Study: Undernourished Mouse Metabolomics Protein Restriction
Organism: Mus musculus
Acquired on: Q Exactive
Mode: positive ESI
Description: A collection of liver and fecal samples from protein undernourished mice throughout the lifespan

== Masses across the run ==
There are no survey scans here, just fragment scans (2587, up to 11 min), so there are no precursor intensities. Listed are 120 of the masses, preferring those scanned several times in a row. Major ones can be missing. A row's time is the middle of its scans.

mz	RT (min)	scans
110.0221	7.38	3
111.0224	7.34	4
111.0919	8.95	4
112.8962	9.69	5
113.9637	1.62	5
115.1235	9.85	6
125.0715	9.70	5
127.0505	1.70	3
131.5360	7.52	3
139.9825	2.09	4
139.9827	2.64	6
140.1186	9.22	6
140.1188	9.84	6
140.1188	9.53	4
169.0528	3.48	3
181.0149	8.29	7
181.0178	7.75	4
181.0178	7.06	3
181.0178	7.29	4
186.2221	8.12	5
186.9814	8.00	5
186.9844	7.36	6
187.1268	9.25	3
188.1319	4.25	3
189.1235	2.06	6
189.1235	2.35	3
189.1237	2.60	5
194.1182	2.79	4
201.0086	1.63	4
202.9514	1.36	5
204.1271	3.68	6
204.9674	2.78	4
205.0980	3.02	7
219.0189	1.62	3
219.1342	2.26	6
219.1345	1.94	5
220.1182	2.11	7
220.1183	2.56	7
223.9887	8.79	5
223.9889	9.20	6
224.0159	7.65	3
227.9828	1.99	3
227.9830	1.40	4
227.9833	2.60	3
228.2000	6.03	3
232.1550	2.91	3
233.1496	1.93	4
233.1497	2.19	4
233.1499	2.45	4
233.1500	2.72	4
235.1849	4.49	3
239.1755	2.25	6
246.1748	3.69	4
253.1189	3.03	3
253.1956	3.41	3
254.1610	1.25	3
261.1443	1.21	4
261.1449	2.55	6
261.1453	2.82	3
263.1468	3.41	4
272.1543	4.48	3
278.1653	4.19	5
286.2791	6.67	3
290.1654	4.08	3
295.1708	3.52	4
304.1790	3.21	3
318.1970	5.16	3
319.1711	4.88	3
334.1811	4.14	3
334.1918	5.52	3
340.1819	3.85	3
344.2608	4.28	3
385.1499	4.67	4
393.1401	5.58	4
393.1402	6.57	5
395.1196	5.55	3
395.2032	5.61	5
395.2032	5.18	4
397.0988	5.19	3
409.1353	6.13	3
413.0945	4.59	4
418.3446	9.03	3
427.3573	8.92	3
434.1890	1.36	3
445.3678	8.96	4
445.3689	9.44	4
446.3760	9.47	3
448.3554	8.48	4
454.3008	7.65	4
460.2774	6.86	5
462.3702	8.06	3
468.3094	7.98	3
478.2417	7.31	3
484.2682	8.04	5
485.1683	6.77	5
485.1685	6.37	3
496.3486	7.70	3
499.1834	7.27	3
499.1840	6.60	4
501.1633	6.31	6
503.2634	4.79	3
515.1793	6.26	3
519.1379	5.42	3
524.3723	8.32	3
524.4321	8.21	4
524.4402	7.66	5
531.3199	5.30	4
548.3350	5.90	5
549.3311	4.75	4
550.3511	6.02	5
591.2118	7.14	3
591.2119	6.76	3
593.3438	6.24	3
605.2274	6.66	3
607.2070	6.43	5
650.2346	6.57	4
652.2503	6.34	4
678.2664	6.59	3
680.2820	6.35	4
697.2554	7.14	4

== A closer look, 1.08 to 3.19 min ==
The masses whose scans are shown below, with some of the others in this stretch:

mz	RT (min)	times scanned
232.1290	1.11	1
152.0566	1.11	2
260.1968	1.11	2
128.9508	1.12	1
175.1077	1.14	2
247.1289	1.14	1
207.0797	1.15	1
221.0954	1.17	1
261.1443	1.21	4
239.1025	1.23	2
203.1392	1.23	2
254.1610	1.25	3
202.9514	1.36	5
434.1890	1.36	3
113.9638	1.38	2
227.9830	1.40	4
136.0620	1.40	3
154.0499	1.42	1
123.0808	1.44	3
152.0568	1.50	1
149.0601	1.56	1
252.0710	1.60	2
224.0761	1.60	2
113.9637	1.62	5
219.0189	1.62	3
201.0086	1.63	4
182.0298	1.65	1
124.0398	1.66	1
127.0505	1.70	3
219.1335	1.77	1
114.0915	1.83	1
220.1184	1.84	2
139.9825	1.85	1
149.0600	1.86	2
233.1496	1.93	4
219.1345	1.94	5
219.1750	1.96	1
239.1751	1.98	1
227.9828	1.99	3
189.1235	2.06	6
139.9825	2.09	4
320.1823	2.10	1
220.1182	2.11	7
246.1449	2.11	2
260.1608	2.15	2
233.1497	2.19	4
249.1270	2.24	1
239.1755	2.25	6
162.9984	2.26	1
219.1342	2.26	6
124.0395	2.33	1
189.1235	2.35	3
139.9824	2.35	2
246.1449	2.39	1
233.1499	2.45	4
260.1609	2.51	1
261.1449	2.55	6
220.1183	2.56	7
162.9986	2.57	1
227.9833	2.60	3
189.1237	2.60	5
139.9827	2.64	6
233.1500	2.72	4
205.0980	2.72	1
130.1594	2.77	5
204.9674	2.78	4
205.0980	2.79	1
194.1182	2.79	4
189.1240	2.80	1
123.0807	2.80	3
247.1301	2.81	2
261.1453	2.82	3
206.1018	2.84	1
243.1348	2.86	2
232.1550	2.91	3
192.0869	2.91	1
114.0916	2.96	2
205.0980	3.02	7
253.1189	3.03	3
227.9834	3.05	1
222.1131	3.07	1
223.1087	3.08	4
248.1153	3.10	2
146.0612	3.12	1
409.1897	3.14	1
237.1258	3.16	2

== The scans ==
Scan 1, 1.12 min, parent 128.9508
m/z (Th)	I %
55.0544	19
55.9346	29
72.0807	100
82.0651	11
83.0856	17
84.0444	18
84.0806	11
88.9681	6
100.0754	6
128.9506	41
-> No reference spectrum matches. No confident formula.

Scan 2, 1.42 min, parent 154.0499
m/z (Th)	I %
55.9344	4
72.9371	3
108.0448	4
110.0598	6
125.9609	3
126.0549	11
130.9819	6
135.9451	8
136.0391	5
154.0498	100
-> Ion C7H8NO3+, likely [M+H]+ of C7H7NO3; structure open.

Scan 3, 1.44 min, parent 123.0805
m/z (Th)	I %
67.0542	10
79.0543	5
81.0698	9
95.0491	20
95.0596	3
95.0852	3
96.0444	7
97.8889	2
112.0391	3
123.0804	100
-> Ion C8H11O+, likely [M+H]+ of C8H10O; structure open.
Peaks: 67.0542: C5H7+; 79.0543: C6H7+; 81.0698: C6H9+; 95.0491: C6H7O+; 95.0852: C7H11+; 123.0804: C8H11O+ (precursor)
Candidates for C8H10O [M+H]+, with the chance of each: 4-Ethylphenol, CCc1ccc(O)cc1 0.06; 2-Phenylethanol, OCCc1ccccc1 0.03; 2-Ethylphenol, CCc1ccccc1O 0.03; something else 0.88

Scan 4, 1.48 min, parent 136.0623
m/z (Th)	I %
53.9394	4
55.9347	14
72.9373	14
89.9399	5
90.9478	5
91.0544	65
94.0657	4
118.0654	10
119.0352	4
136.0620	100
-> Composition C5H6N5+; not identified further.

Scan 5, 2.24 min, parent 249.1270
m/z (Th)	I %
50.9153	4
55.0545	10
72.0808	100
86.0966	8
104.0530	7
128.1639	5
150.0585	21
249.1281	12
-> C10H20N2O3S, [M+H]+, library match (level 2). SMILES CSCCC(NC(=O)C(N)C(C)C)C(=O)O Isomers are not excluded. Compound class: Organic acids and derivatives > Carboxylic acids and derivatives.
Peaks: 55.0545: C4H7+; 72.0808: C4H10N+ valine immonium; 86.0966: C5H12N+; 104.0530: C4H10NS+; 150.0585: C5H12NO2S+ (*NC(CCSC)C(=O)O); 249.1281: C10H21N2O3S+ (precursor)

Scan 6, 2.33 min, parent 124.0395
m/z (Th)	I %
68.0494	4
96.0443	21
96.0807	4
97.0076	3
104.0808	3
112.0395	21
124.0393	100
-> Composition C6H6NO2+; not identified further.
Peaks: 68.0494: C4H6N+; 96.0443: C5H6NO+; 124.0393: C6H6NO2+ (precursor)
Candidates for C6H5NO2 [M+H]+, with the chance of each: 5-hydroxypyridine-2-carbaldehyde, O=Cc1ccc(O)cn1 0.10; 3-hydroxypyridine-2-carbaldehyde, O=Cc1ncccc1O 0.04; 4-oxo-1H-pyridine-2-carbaldehyde, O=Cc1cc(=O)cc[nH]1 0.04; [1,3]dioxolo[4,5-b]pyridine, c1cnc2c(c1)OCO2 0.04; something else 0.78

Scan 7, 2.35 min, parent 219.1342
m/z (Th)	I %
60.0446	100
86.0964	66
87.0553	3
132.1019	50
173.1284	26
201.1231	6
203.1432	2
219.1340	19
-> Neutral formula C9H18N2O4 ([M+H]+); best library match Serylleucine, SMILES CC(C)CC(NC(=O)C(N)CO)C(=O)O. Isomers are not excluded. Class: Organic acids and derivatives / Carboxylic acids and derivatives.
Peaks: 60.0446: C2H6NO+; 86.0964: C5H12N+; 87.0553: C3H7N2O+; 132.1019: C6H14NO2+; 173.1284: C8H17N2O2+; 201.1231: C9H17N2O3+; 219.1340: C9H19N2O4+ (precursor)

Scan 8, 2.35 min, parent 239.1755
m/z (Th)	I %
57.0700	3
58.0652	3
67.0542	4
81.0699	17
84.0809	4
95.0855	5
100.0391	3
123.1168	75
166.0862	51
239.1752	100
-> Ion C13H23N2O2+, likely [M+H]+ of C13H22N2O2; structure open.
Peaks: 58.0652: C3H8N+; 67.0542: C5H7+; 81.0699: C6H9+; 84.0809: C5H10N+; 95.0855: C7H11+; 123.1168: C9H15+; 166.0862: C9H12NO2+; 239.1752: C13H23N2O2+ (precursor)
Candidates for C13H22N2O2 [M+H]+, with the chance of each: 1-(2,2,6,6-tetramethylpiperidin-4-yl)pyrrolidine-2,5-dione, CC1(C)CC(N2C(=O)CCC2=O)CC(C)(C)N1 0.49; 1-(2,2,6,6-tetramethylpiperidin-4-yl)pyrrolidine-2,4-dione, CC1(C)CC(N2CC(=O)CC2=O)CC(C)(C)N1 0.12; 3-(2,2,6,6-tetramethylpiperidin-4-yl)pyrrolidine-2,5-dione, CC1(C)CC(C2CC(=O)NC2=O)CC(C)(C)N1 0.04; something else 0.35

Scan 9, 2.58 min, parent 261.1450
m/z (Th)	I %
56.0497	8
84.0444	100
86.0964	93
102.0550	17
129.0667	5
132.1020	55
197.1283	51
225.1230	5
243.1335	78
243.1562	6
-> Ion C11H21N2O5+, likely [M+H]+ of C11H20N2O5; structure open. Class: Carboxylic acids and derivatives.
Peaks: 56.0497: C3H6N+; 84.0444: C4H6NO+; 86.0964: C5H12N+; 102.0550: C4H8NO2+; 129.0667: C5H9N2O2+; 132.1020: C6H14NO2+; 197.1283: C10H17N2O2+; 225.1230: C11H17N2O3+; 243.1335: C11H19N2O4+
Candidates for C11H20N2O5 [M+H]+, with the chance of each: glutamylisoleucine, CCC(C)C(NC(=O)C(N)CCC(=O)O)C(=O)O 0.43; Glu-Leu, CC(C)CC(NC(=O)C(N)CCC(=O)O)C(=O)O 0.03; gamma-Glu-Ile, CCC(C)C(NC(=O)CCC(N)C(=O)O)C(=O)O 0.03; something else 0.51

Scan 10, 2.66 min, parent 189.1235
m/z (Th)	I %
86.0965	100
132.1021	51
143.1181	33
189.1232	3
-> Ion C8H17N2O3+, likely [M+H]+ of C8H16N2O3; structure open. Class: Carboxylic acids and derivatives.
Peaks: 86.0965: C5H12N+; 132.1021: C6H14NO2+; 143.1181: C7H15N2O+; 189.1232: C8H17N2O3+ (precursor)
Candidates for C8H16N2O3 [M+H]+, with the chance of each: Gly-Ile, CCC(C)C(NC(=O)CN)C(=O)O 0.16; Gly-Leu, CC(C)CC(NC(=O)CN)C(=O)O 0.12; something else 0.72

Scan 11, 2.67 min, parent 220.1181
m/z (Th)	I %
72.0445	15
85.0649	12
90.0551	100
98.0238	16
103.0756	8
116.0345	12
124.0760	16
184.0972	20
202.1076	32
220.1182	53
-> pantothenic acid, C9H17NO5, [M+H]+, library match (level 2). SMILES CC(C)(CO)C(O)C(=O)NCCC(=O)O Stereochemistry is not determined. Belongs to Organic oxygen compounds / Organooxygen compounds.
Peaks: 72.0445: C3H6NO+; 85.0649: C5H9O+; 90.0551: C3H8NO2+; 98.0238: C4H4NO2+; 103.0756: C5H11O2+ (*C(O)C(C)(C)CO); 116.0345: C4H6NO3+ (*C(=O)NCCC(=O)O); 124.0760: C7H10NO+; 184.0972: C9H14NO3+; 202.1076: C9H16NO4+; 220.1182: C9H18NO5+ (precursor)

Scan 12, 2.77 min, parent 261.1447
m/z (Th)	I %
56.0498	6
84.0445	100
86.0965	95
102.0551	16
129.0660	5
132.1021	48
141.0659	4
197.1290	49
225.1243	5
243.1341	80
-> Ion C11H21N2O5+, likely [M+H]+ of C11H20N2O5; structure open. Class: Carboxylic acids and derivatives.
Peaks: 56.0498: C3H6N+; 84.0445: C4H6NO+; 86.0965: C5H12N+; 102.0551: C4H8NO2+; 129.0660: C5H9N2O2+; 132.1021: C6H14NO2+; 197.1290: C10H17N2O2+; 225.1243: C11H17N2O3+; 243.1341: C11H19N2O4+
Candidates for C11H20N2O5 [M+H]+, with the chance of each: glutamylisoleucine, CCC(C)C(NC(=O)C(N)CCC(=O)O)C(=O)O 0.43; Glu-Leu, CC(C)CC(NC(=O)C(N)CCC(=O)O)C(=O)O 0.03; gamma-Glu-Ile, CCC(C)C(NC(=O)CCC(N)C(=O)O)C(=O)O 0.03; something else 0.51

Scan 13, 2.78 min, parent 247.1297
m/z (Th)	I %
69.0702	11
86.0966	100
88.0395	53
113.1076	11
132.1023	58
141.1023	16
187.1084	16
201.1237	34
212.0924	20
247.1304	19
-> C10H18N2O5, [M+H]+: aspartylleucine or an isomer (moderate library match). CC(C)CC(NC(=O)C(N)CC(=O)O)C(=O)O. Compound class: Organic acids and derivatives > Carboxylic acids and derivatives.
Peaks: 69.0702: C5H9+; 86.0966: C5H12N+; 88.0395: C3H6NO2+; 113.1076: C6H13N2+; 132.1023: C6H14NO2+; 141.1023: C7H13N2O+; 187.1084: C8H15N2O3+; 201.1237: C9H17N2O3+; 212.0924: C10H14NO4+; 247.1304: C10H19N2O5+ (precursor)

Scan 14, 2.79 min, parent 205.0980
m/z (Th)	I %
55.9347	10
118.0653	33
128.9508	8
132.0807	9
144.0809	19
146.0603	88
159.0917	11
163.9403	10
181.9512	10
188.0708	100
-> Tryptophan, C11H12N2O2, [M+H]+, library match (level 2). SMILES NC(Cc1c[nH]c2ccccc12)C(=O)O. (Organoheterocyclic compounds / Indoles and derivatives).
Peaks: 118.0653: C8H8N+ (*c1c[nH]c2ccccc12); 132.0807: C9H10N+ (*Cc1c[nH]c2ccccc12); 144.0809: C10H10N+; 146.0603: C9H8NO+; 159.0917: C10H11N2+ tryptophan immonium; 188.0708: C11H10NO2+

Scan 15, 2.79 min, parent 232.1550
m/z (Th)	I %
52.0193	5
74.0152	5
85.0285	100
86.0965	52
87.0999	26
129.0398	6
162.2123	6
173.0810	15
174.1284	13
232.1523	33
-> Composition C11H22NO4+; not identified further. Class: Fatty Acyls.
Peaks: 52.0193: C3H2N+; 85.0285: C4H5O2+; 86.0965: C5H12N+; 173.0810: C8H13O4+; 232.1523: C11H22NO4+ (precursor)

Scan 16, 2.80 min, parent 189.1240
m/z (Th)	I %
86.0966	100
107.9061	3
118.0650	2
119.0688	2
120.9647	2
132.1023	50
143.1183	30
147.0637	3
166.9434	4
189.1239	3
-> Ion C8H17N2O3+, likely [M+H]+ of C8H16N2O3; structure open. Class: Carboxylic acids and derivatives.
Peaks: 86.0966: C5H12N+; 132.1023: C6H14NO2+; 143.1183: C7H15N2O+; 189.1239: C8H17N2O3+ (precursor)
Candidates for C8H16N2O3 [M+H]+, with the chance of each: Gly-Ile, CCC(C)C(NC(=O)CN)C(=O)O 0.15; Gly-Leu, CC(C)CC(NC(=O)CN)C(=O)O 0.12; something else 0.73

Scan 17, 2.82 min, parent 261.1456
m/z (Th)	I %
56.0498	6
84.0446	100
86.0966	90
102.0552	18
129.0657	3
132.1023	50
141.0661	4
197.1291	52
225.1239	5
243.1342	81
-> Ion C11H21N2O5+, likely [M+H]+ of C11H20N2O5; structure open. Class: Carboxylic acids and derivatives.
Peaks: 56.0498: C3H6N+; 84.0446: C4H6NO+; 86.0966: C5H12N+; 102.0552: C4H8NO2+; 132.1023: C6H14NO2+; 197.1291: C10H17N2O2+; 225.1239: C11H17N2O3+; 243.1342: C11H19N2O4+
Candidates for C11H20N2O5 [M+H]+, with the chance of each: glutamylisoleucine, CCC(C)C(NC(=O)C(N)CCC(=O)O)C(=O)O 0.43; Glu-Leu, CC(C)CC(NC(=O)C(N)CCC(=O)O)C(=O)O 0.03; gamma-Glu-Ile, CCC(C)C(NC(=O)CCC(N)C(=O)O)C(=O)O 0.03; something else 0.51

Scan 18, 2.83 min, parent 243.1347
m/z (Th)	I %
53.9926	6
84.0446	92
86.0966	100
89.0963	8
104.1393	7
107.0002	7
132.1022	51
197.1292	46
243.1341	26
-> Appears at about the same time as scan 12, and the two masses fit one molecule, C11H20N2O5, as [M+H]+ there and [M+H-H2O]+ here. That would make the ion C11H19N2O4+.
Peaks: 84.0446: C4H6NO+; 86.0966: C5H12N+; 89.0963: C5H13O+; 132.1022: C6H14NO2+; 197.1292: C10H17N2O2+; 243.1341: C11H19N2O4+ (precursor)

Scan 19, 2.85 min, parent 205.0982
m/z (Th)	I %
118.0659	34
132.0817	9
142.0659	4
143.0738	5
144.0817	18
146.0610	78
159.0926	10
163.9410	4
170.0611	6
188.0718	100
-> Putatively Tryptophan (C11H12N2O2, [M+H]+): [nH]1cc(CC(N)C(=O)O)c2ccccc12. Belongs to Organoheterocyclic compounds > Indoles and derivatives.
Peaks: 118.0659: C8H8N+ (*c1c[nH]c2ccccc12); 132.0817: C9H10N+ (*Cc1c[nH]c2ccccc12); 142.0659: C10H8N+; 144.0817: C10H10N+; 146.0610: C9H8NO+; 159.0926: C10H11N2+ tryptophan immonium; 170.0611: C11H8NO+; 188.0718: C11H10NO2+

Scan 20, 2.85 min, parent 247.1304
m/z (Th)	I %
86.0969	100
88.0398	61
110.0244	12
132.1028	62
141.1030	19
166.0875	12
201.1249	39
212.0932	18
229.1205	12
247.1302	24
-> Putatively aspartylleucine (C10H18N2O5, [M+H]+): CC(C)CC(NC(=O)C(N)CC(=O)O)C(=O)O Stereochemistry is not determined. (Organic acids and derivatives / Carboxylic acids and derivatives).
Peaks: 86.0969: C5H12N+; 88.0398: C3H6NO2+; 110.0244: C5H4NO2+; 132.1028: C6H14NO2+; 141.1030: C7H13N2O+; 166.0875: C9H12NO2+; 201.1249: C9H17N2O3+; 212.0932: C10H14NO4+; 247.1302: C10H19N2O5+ (precursor)

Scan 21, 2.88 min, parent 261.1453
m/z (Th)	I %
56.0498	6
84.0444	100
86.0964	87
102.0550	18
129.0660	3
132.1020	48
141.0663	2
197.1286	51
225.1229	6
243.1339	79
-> Ion C11H21N2O5+, likely [M+H]+ of C11H20N2O5; structure open. Class: Carboxylic acids and derivatives.
Peaks: 56.0498: C3H6N+; 84.0444: C4H6NO+; 86.0964: C5H12N+; 102.0550: C4H8NO2+; 132.1020: C6H14NO2+; 197.1286: C10H17N2O2+; 225.1229: C11H17N2O3+; 243.1339: C11H19N2O4+
Candidates for C11H20N2O5 [M+H]+, with the chance of each: glutamylisoleucine, CCC(C)C(NC(=O)C(N)CCC(=O)O)C(=O)O 0.43; Glu-Leu, CC(C)CC(NC(=O)C(N)CCC(=O)O)C(=O)O 0.03; gamma-Glu-Ile, CCC(C)C(NC(=O)CCC(N)C(=O)O)C(=O)O 0.03; something else 0.51

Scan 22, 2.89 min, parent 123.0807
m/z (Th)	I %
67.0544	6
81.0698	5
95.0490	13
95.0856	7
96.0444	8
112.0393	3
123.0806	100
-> Ion C8H11O+, likely [M+H]+ of C8H10O; structure open.
Peaks: 67.0544: C5H7+; 81.0698: C6H9+; 95.0490: C6H7O+; 95.0856: C7H11+; 123.0806: C8H11O+ (precursor)
Candidates for C8H10O [M+H]+, with the chance of each: 4-Ethylphenol, CCc1ccc(O)cc1 0.33; 2-Ethylphenol, CCc1ccccc1O 0.05; 3-Ethylphenol, CCc1cccc(O)c1 0.05; something else 0.57

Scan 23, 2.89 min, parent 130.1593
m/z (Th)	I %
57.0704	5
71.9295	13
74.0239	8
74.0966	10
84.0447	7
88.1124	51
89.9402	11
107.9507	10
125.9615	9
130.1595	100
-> Composition C8H20N+; not identified further. Class: Organonitrogen compounds.
Peaks: 57.0704: C4H9+; 74.0966: C4H12N+; 88.1124: C5H14N+; 130.1595: C8H20N+ (precursor)

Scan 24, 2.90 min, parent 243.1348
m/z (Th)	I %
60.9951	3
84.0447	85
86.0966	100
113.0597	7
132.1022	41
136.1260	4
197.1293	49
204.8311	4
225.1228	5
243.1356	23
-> Comes out with scan 12, and together they fit one molecule, C11H20N2O5, as [M+H]+ there and [M+H-H2O]+ here. The ion is then C11H19N2O4+.
Peaks: 84.0447: C4H6NO+; 86.0966: C5H12N+; 113.0597: C6H9O2+; 132.1022: C6H14NO2+; 197.1293: C10H17N2O2+; 225.1228: C11H17N2O3+; 243.1356: C11H19N2O4+ (precursor)

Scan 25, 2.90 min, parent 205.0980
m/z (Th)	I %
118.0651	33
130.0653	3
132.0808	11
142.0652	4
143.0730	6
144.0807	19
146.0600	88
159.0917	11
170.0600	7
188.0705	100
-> Tryptophan, C11H12N2O2, [M+H]+, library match (level 2). SMILES NC(Cc1c[nH]c2ccccc12)C(=O)O Stereochemistry is not determined. (Organoheterocyclic compounds / Indoles and derivatives).
Peaks: 118.0651: C8H8N+ (*c1c[nH]c2ccccc12); 130.0653: C9H8N+ indolylmethyl (quinolinium); 132.0808: C9H10N+ (*Cc1c[nH]c2ccccc12); 142.0652: C10H8N+; 144.0807: C10H10N+; 146.0600: C9H8NO+; 159.0917: C10H11N2+ tryptophan immonium; 170.0600: C11H8NO+; 188.0705: C11H10NO2+

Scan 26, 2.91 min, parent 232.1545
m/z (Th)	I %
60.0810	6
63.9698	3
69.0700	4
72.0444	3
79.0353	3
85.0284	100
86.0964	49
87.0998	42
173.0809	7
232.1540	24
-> CAR 4:0, C11H21NO4, [M+H]+; acylcarnitine by its class-specific fragments. Branching and the place of the chain on the backbone are not determined.
Peaks: 60.0810: C3H10N+; 85.0284: C4H5O2+; 86.0964: C5H12N+; 173.0809: C8H13O4+; 232.1540: C11H22NO4+ (precursor)

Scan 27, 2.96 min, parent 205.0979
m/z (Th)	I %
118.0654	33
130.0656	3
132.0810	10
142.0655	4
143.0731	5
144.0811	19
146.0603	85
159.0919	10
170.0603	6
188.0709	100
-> Neutral formula C11H12N2O2 ([M+H]+); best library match Tryptophan, SMILES NC(Cc1c[nH]c2ccccc12)C(=O)O. Belongs to Organoheterocyclic compounds > Indoles and derivatives.
Peaks: 118.0654: C8H8N+ (*c1c[nH]c2ccccc12); 130.0656: C9H8N+ indolylmethyl (quinolinium); 132.0810: C9H10N+ (*Cc1c[nH]c2ccccc12); 142.0655: C10H8N+; 144.0811: C10H10N+; 146.0603: C9H8NO+; 159.0919: C10H11N2+ tryptophan immonium; 170.0603: C11H8NO+; 188.0709: C11H10NO2+

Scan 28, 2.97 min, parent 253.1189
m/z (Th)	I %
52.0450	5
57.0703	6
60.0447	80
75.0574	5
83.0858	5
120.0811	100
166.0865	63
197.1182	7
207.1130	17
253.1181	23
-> [M+H]+ of C12H16N2O4: Ser-phe, NC(CO)C(=O)NC(Cc1ccccc1)C(=O)O, or an isomer much like it. Class: Carboxylic acids and derivatives.
Peaks: 57.0703: C4H9+; 60.0447: C2H6NO+; 83.0858: C6H11+; 120.0811: C8H10N+; 166.0865: C9H12NO2+; 197.1182: C11H17O3+; 207.1130: C11H15N2O2+; 253.1181: C12H17N2O4+ (precursor)

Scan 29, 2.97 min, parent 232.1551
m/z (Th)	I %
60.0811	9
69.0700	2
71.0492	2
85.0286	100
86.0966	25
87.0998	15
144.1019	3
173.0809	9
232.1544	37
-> [M]+ of CAR 4:0, C11H22NO4; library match, given at the level the spectrum supports. The spectrum gives chain length, not branching or attachment site. (acylcarnitine).
Peaks: 60.0811: C3H10N+; 71.0492: C4H7O+; 85.0286: C4H5O2+; 144.1019: C7H14NO2+; 173.0809: C8H13O4+; 232.1544: C11H22NO4+ (precursor)

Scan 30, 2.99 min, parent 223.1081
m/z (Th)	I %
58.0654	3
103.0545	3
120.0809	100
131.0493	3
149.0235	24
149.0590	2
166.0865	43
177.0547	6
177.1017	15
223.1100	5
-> Tentative: Glycyl-L-phenylalanine (C11H14N2O3, [M+H]+), NCC(=O)NC(Cc1ccccc1)C(=O)O, or a close isomer. Class: Organic acids and derivatives / Carboxylic acids and derivatives.
Peaks: 58.0654: C3H8N+; 103.0545: C8H7+; 120.0809: C8H10N+; 131.0493: C9H7O+; 149.0590: C9H9O2+; 166.0865: C9H12NO2+; 177.1017: C10H13N2O+; 223.1100: C11H15N2O3+ (precursor)

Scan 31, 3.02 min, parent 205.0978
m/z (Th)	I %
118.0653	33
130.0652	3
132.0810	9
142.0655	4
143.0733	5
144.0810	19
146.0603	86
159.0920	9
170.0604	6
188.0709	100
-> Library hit: Tryptophan; C11H12N2O2; [M+H]+; NC(Cc1c[nH]c2ccccc12)C(=O)O. A positional isomer or stereoisomer could give the same spectrum. Compound class: Indoles and derivatives.
Peaks: 118.0653: C8H8N+ (*c1c[nH]c2ccccc12); 130.0652: C9H8N+ indolylmethyl (quinolinium); 132.0810: C9H10N+ (*Cc1c[nH]c2ccccc12); 142.0655: C10H8N+; 144.0810: C10H10N+; 146.0603: C9H8NO+; 159.0920: C10H11N2+ tryptophan immonium; 170.0604: C11H8NO+; 188.0709: C11H10NO2+

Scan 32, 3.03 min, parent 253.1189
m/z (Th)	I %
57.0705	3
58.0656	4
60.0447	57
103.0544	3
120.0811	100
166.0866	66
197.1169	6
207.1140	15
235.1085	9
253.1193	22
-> Tentative: Ser-phe (C12H16N2O4, [M+H]+), NC(CO)C(=O)NC(Cc1ccccc1)C(=O)O, or a close isomer. Belongs to Carboxylic acids and derivatives.
Peaks: 57.0705: C4H9+; 60.0447: C2H6NO+; 120.0811: C8H10N+; 166.0866: C9H12NO2+; 207.1140: C11H15N2O2+; 235.1085: C12H15N2O3+; 253.1193: C12H17N2O4+ (precursor)

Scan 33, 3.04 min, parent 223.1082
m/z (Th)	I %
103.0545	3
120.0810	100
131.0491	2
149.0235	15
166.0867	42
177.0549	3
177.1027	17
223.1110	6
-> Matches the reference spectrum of Glycyl-L-phenylalanine. Formula C11H14N2O3, ion [M+H]+, structure NCC(=O)NC(Cc1ccccc1)C(=O)O. (Organic acids and derivatives / Carboxylic acids and derivatives).
Peaks: 103.0545: C8H7+; 120.0810: C8H10N+ phenylalanine immonium; 131.0491: C9H7O+; 166.0867: C9H12NO2+ (*NC(Cc1ccccc1)C(=O)O); 177.1027: C10H13N2O+

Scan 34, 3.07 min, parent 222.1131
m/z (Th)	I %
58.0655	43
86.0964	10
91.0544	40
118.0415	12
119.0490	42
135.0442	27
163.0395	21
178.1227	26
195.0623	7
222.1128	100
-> Composition C12H16NO3+; not identified further.
Peaks: 58.0655: C3H8N+; 86.0964: C5H12N+; 91.0544: C7H7+; 119.0490: C8H7O+; 135.0442: C8H7O2+; 163.0395: C9H7O3+; 178.1227: C11H16NO+; 222.1128: C12H16NO3+ (precursor)

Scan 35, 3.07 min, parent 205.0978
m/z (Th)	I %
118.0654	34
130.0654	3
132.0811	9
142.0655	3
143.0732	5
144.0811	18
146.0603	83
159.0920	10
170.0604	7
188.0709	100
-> [M+H]+, C11H12N2O2, NC(Cc1c[nH]c2ccccc12)C(=O)O, Tryptophan [level 2] Could also be O=C(O)CNCc1c[nH]c2ccccc12. (Organoheterocyclic compounds / Indoles and derivatives).
Peaks: 118.0654: C8H8N+; 130.0654: C9H8N+; 132.0811: C9H10N+; 142.0655: C10H8N+; 144.0811: C10H10N+; 146.0603: C9H8NO+; 159.0920: C10H11N2+; 170.0604: C11H8NO+; 188.0709: C11H10NO2+

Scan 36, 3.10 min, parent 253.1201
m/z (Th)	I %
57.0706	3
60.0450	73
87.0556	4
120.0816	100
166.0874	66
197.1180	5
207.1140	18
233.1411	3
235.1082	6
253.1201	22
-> C12H16N2O4, [M+H]+: Ser-phe or an isomer (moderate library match). NC(CO)C(=O)NC(Cc1ccccc1)C(=O)O. Class: Carboxylic acids and derivatives.
Peaks: 57.0706: C4H9+; 60.0450: C2H6NO+; 87.0556: C3H7N2O+; 120.0816: C8H10N+; 166.0874: C9H12NO2+; 207.1140: C11H15N2O2+; 235.1082: C12H15N2O3+; 253.1201: C12H17N2O4+ (precursor)

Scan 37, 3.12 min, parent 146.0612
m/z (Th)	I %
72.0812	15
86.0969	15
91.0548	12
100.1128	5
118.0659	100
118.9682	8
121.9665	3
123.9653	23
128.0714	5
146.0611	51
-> Composition C9H8NO+; not identified further. May be an in-source fragment.
Peaks: 91.0548: C7H7+; 118.0659: C8H8N+; 146.0611: C9H8NO+ (precursor)

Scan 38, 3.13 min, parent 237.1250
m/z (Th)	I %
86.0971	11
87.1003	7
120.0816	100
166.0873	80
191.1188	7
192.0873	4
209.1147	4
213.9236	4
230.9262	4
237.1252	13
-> Ion C12H17N2O3+, likely [M+H]+ of C12H16N2O3; structure open. Class: Carboxylic acids and derivatives.
Peaks: 86.0971: C5H12N+; 120.0816: C8H10N+; 166.0873: C9H12NO2+; 191.1188: C11H15N2O+; 237.1252: C12H17N2O3+ (precursor)
Candidates for C12H16N2O3 [M+H]+, with the chance of each: Ala-phe, CC(N)C(=O)NC(Cc1ccccc1)C(=O)O 0.30; something else 0.70

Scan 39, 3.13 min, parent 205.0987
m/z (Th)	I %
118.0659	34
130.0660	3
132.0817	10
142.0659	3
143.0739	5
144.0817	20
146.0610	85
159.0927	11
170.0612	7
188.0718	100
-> [M+H]+, C11H12N2O2, NC(Cc1c[nH]c2ccccc12)C(=O)O, Tryptophan [level 2]. Belongs to Indoles and derivatives.
Peaks: 118.0659: C8H8N+ (*c1c[nH]c2ccccc12); 130.0660: C9H8N+ indolylmethyl (quinolinium); 132.0817: C9H10N+ (*Cc1c[nH]c2ccccc12); 142.0659: C10H8N+; 144.0817: C10H10N+; 146.0610: C9H8NO+; 159.0927: C10H11N2+ tryptophan immonium; 170.0612: C11H8NO+; 188.0718: C11H10NO2+

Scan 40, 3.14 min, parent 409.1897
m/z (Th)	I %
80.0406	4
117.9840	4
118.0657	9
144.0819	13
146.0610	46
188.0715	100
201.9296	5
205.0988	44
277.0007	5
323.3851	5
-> Composition C22H25N4O4+; not identified further. Class: Indoles and derivatives.
Peaks: 118.0657: C8H8N+; 144.0819: C10H10N+; 146.0610: C9H8NO+; 188.0715: C11H10NO2+; 205.0988: C11H13N2O2+

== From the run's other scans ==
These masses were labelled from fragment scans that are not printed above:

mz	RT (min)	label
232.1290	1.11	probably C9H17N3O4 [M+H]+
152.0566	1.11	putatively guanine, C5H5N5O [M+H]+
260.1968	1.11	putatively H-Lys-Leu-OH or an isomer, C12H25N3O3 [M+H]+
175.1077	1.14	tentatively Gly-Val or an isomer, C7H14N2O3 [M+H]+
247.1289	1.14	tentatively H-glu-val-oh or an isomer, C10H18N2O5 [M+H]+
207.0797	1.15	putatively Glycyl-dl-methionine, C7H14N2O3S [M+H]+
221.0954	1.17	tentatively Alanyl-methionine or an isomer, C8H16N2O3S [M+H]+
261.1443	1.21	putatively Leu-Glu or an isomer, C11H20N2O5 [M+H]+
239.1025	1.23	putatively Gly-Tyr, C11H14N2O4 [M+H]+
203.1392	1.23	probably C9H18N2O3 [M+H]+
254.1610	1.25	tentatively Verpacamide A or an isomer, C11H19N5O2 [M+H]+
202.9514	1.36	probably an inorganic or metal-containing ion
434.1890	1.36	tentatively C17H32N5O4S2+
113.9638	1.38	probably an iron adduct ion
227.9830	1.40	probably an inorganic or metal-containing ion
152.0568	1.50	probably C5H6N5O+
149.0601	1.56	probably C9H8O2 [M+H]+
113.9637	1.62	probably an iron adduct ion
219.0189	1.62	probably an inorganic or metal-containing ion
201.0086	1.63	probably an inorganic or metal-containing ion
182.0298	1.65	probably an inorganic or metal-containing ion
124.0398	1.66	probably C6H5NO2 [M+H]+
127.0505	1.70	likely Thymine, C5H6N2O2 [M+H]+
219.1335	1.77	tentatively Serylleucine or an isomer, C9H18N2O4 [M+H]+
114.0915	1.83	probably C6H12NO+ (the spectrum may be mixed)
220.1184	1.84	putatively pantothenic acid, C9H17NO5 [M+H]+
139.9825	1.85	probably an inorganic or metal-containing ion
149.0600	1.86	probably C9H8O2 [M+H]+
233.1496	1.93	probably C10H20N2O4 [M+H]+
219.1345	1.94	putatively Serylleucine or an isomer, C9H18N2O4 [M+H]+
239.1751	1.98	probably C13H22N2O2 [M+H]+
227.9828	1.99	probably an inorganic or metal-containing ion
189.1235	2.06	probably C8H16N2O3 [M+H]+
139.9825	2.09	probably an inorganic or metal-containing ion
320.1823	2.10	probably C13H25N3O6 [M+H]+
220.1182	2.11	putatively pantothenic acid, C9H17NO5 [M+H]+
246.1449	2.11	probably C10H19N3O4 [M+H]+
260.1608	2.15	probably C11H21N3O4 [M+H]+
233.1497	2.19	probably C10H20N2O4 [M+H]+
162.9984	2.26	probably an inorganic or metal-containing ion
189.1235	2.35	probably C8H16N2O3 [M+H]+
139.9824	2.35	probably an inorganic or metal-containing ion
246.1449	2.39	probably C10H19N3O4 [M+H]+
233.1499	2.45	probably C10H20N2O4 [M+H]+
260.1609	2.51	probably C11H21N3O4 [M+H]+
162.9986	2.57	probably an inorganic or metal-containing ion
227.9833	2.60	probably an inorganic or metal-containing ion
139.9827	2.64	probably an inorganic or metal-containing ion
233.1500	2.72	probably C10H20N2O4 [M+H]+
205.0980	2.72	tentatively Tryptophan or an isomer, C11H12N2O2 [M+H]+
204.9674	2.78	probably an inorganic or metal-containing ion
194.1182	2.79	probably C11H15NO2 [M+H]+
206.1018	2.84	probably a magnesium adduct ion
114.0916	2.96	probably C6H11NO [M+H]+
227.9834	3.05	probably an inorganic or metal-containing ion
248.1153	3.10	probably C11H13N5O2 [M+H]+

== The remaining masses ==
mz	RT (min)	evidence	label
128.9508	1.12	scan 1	unknown
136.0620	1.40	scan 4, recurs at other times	probably C5H6N5+ (perhaps background, or a peak's tail)
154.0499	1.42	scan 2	probably C7H7NO3 [M+H]+
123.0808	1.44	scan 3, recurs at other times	probably C8H10O [M+H]+ (perhaps background, or a peak's tail)
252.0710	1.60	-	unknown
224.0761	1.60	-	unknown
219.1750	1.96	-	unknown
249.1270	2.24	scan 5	putatively CSCCC(NC(=O)C(N)C(C)C)C(=O)O, C10H20N2O3S [M+H]+
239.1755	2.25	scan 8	probably C13H22N2O2 [M+H]+
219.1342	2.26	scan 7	putatively Serylleucine or an isomer, C9H18N2O4 [M+H]+
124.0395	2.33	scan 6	C6H6NO2+
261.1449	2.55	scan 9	probably C11H20N2O5 [M+H]+
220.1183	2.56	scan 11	putatively pantothenic acid, C9H17NO5 [M+H]+
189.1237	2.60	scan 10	probably C8H16N2O3 [M+H]+
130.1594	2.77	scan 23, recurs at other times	C8H20N+ (perhaps background, or a peak's tail)
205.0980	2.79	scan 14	putatively Tryptophan, C11H12N2O2 [M+H]+
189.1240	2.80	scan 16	probably C8H16N2O3 [M+H]+
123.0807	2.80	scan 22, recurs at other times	probably C8H10O [M+H]+ (perhaps background, or a peak's tail)
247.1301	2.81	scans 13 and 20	putatively aspartylleucine or an isomer, C10H18N2O5 [M+H]+
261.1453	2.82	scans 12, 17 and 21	probably C11H20N2O5 [M+H]+
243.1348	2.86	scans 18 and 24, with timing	probably [M+H-H2O]+ of the molecule that gives 261.1453 (C11H20N2O5)
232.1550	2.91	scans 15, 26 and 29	CAR 4:0, C11H21NO4 [M+H]+
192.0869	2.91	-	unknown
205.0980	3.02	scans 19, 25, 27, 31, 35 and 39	putatively Tryptophan, C11H12N2O2 [M+H]+
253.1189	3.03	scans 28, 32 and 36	Ser-phe or an isomer, C12H16N2O4 [M+H]+
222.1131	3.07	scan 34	C12H16NO3+
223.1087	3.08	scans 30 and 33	putatively Glycyl-L-phenylalanine, C11H14N2O3 [M+H]+
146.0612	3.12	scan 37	C9H8NO+
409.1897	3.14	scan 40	C22H25N4O4+
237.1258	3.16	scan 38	probably C12H16N2O3 [M+H]+

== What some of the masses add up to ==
- At 2.82 min, 2 masses probably come from one molecule, C11H20N2O5: 261.1453 [M+H]+ and 243.1348 [M+H-H2O]+.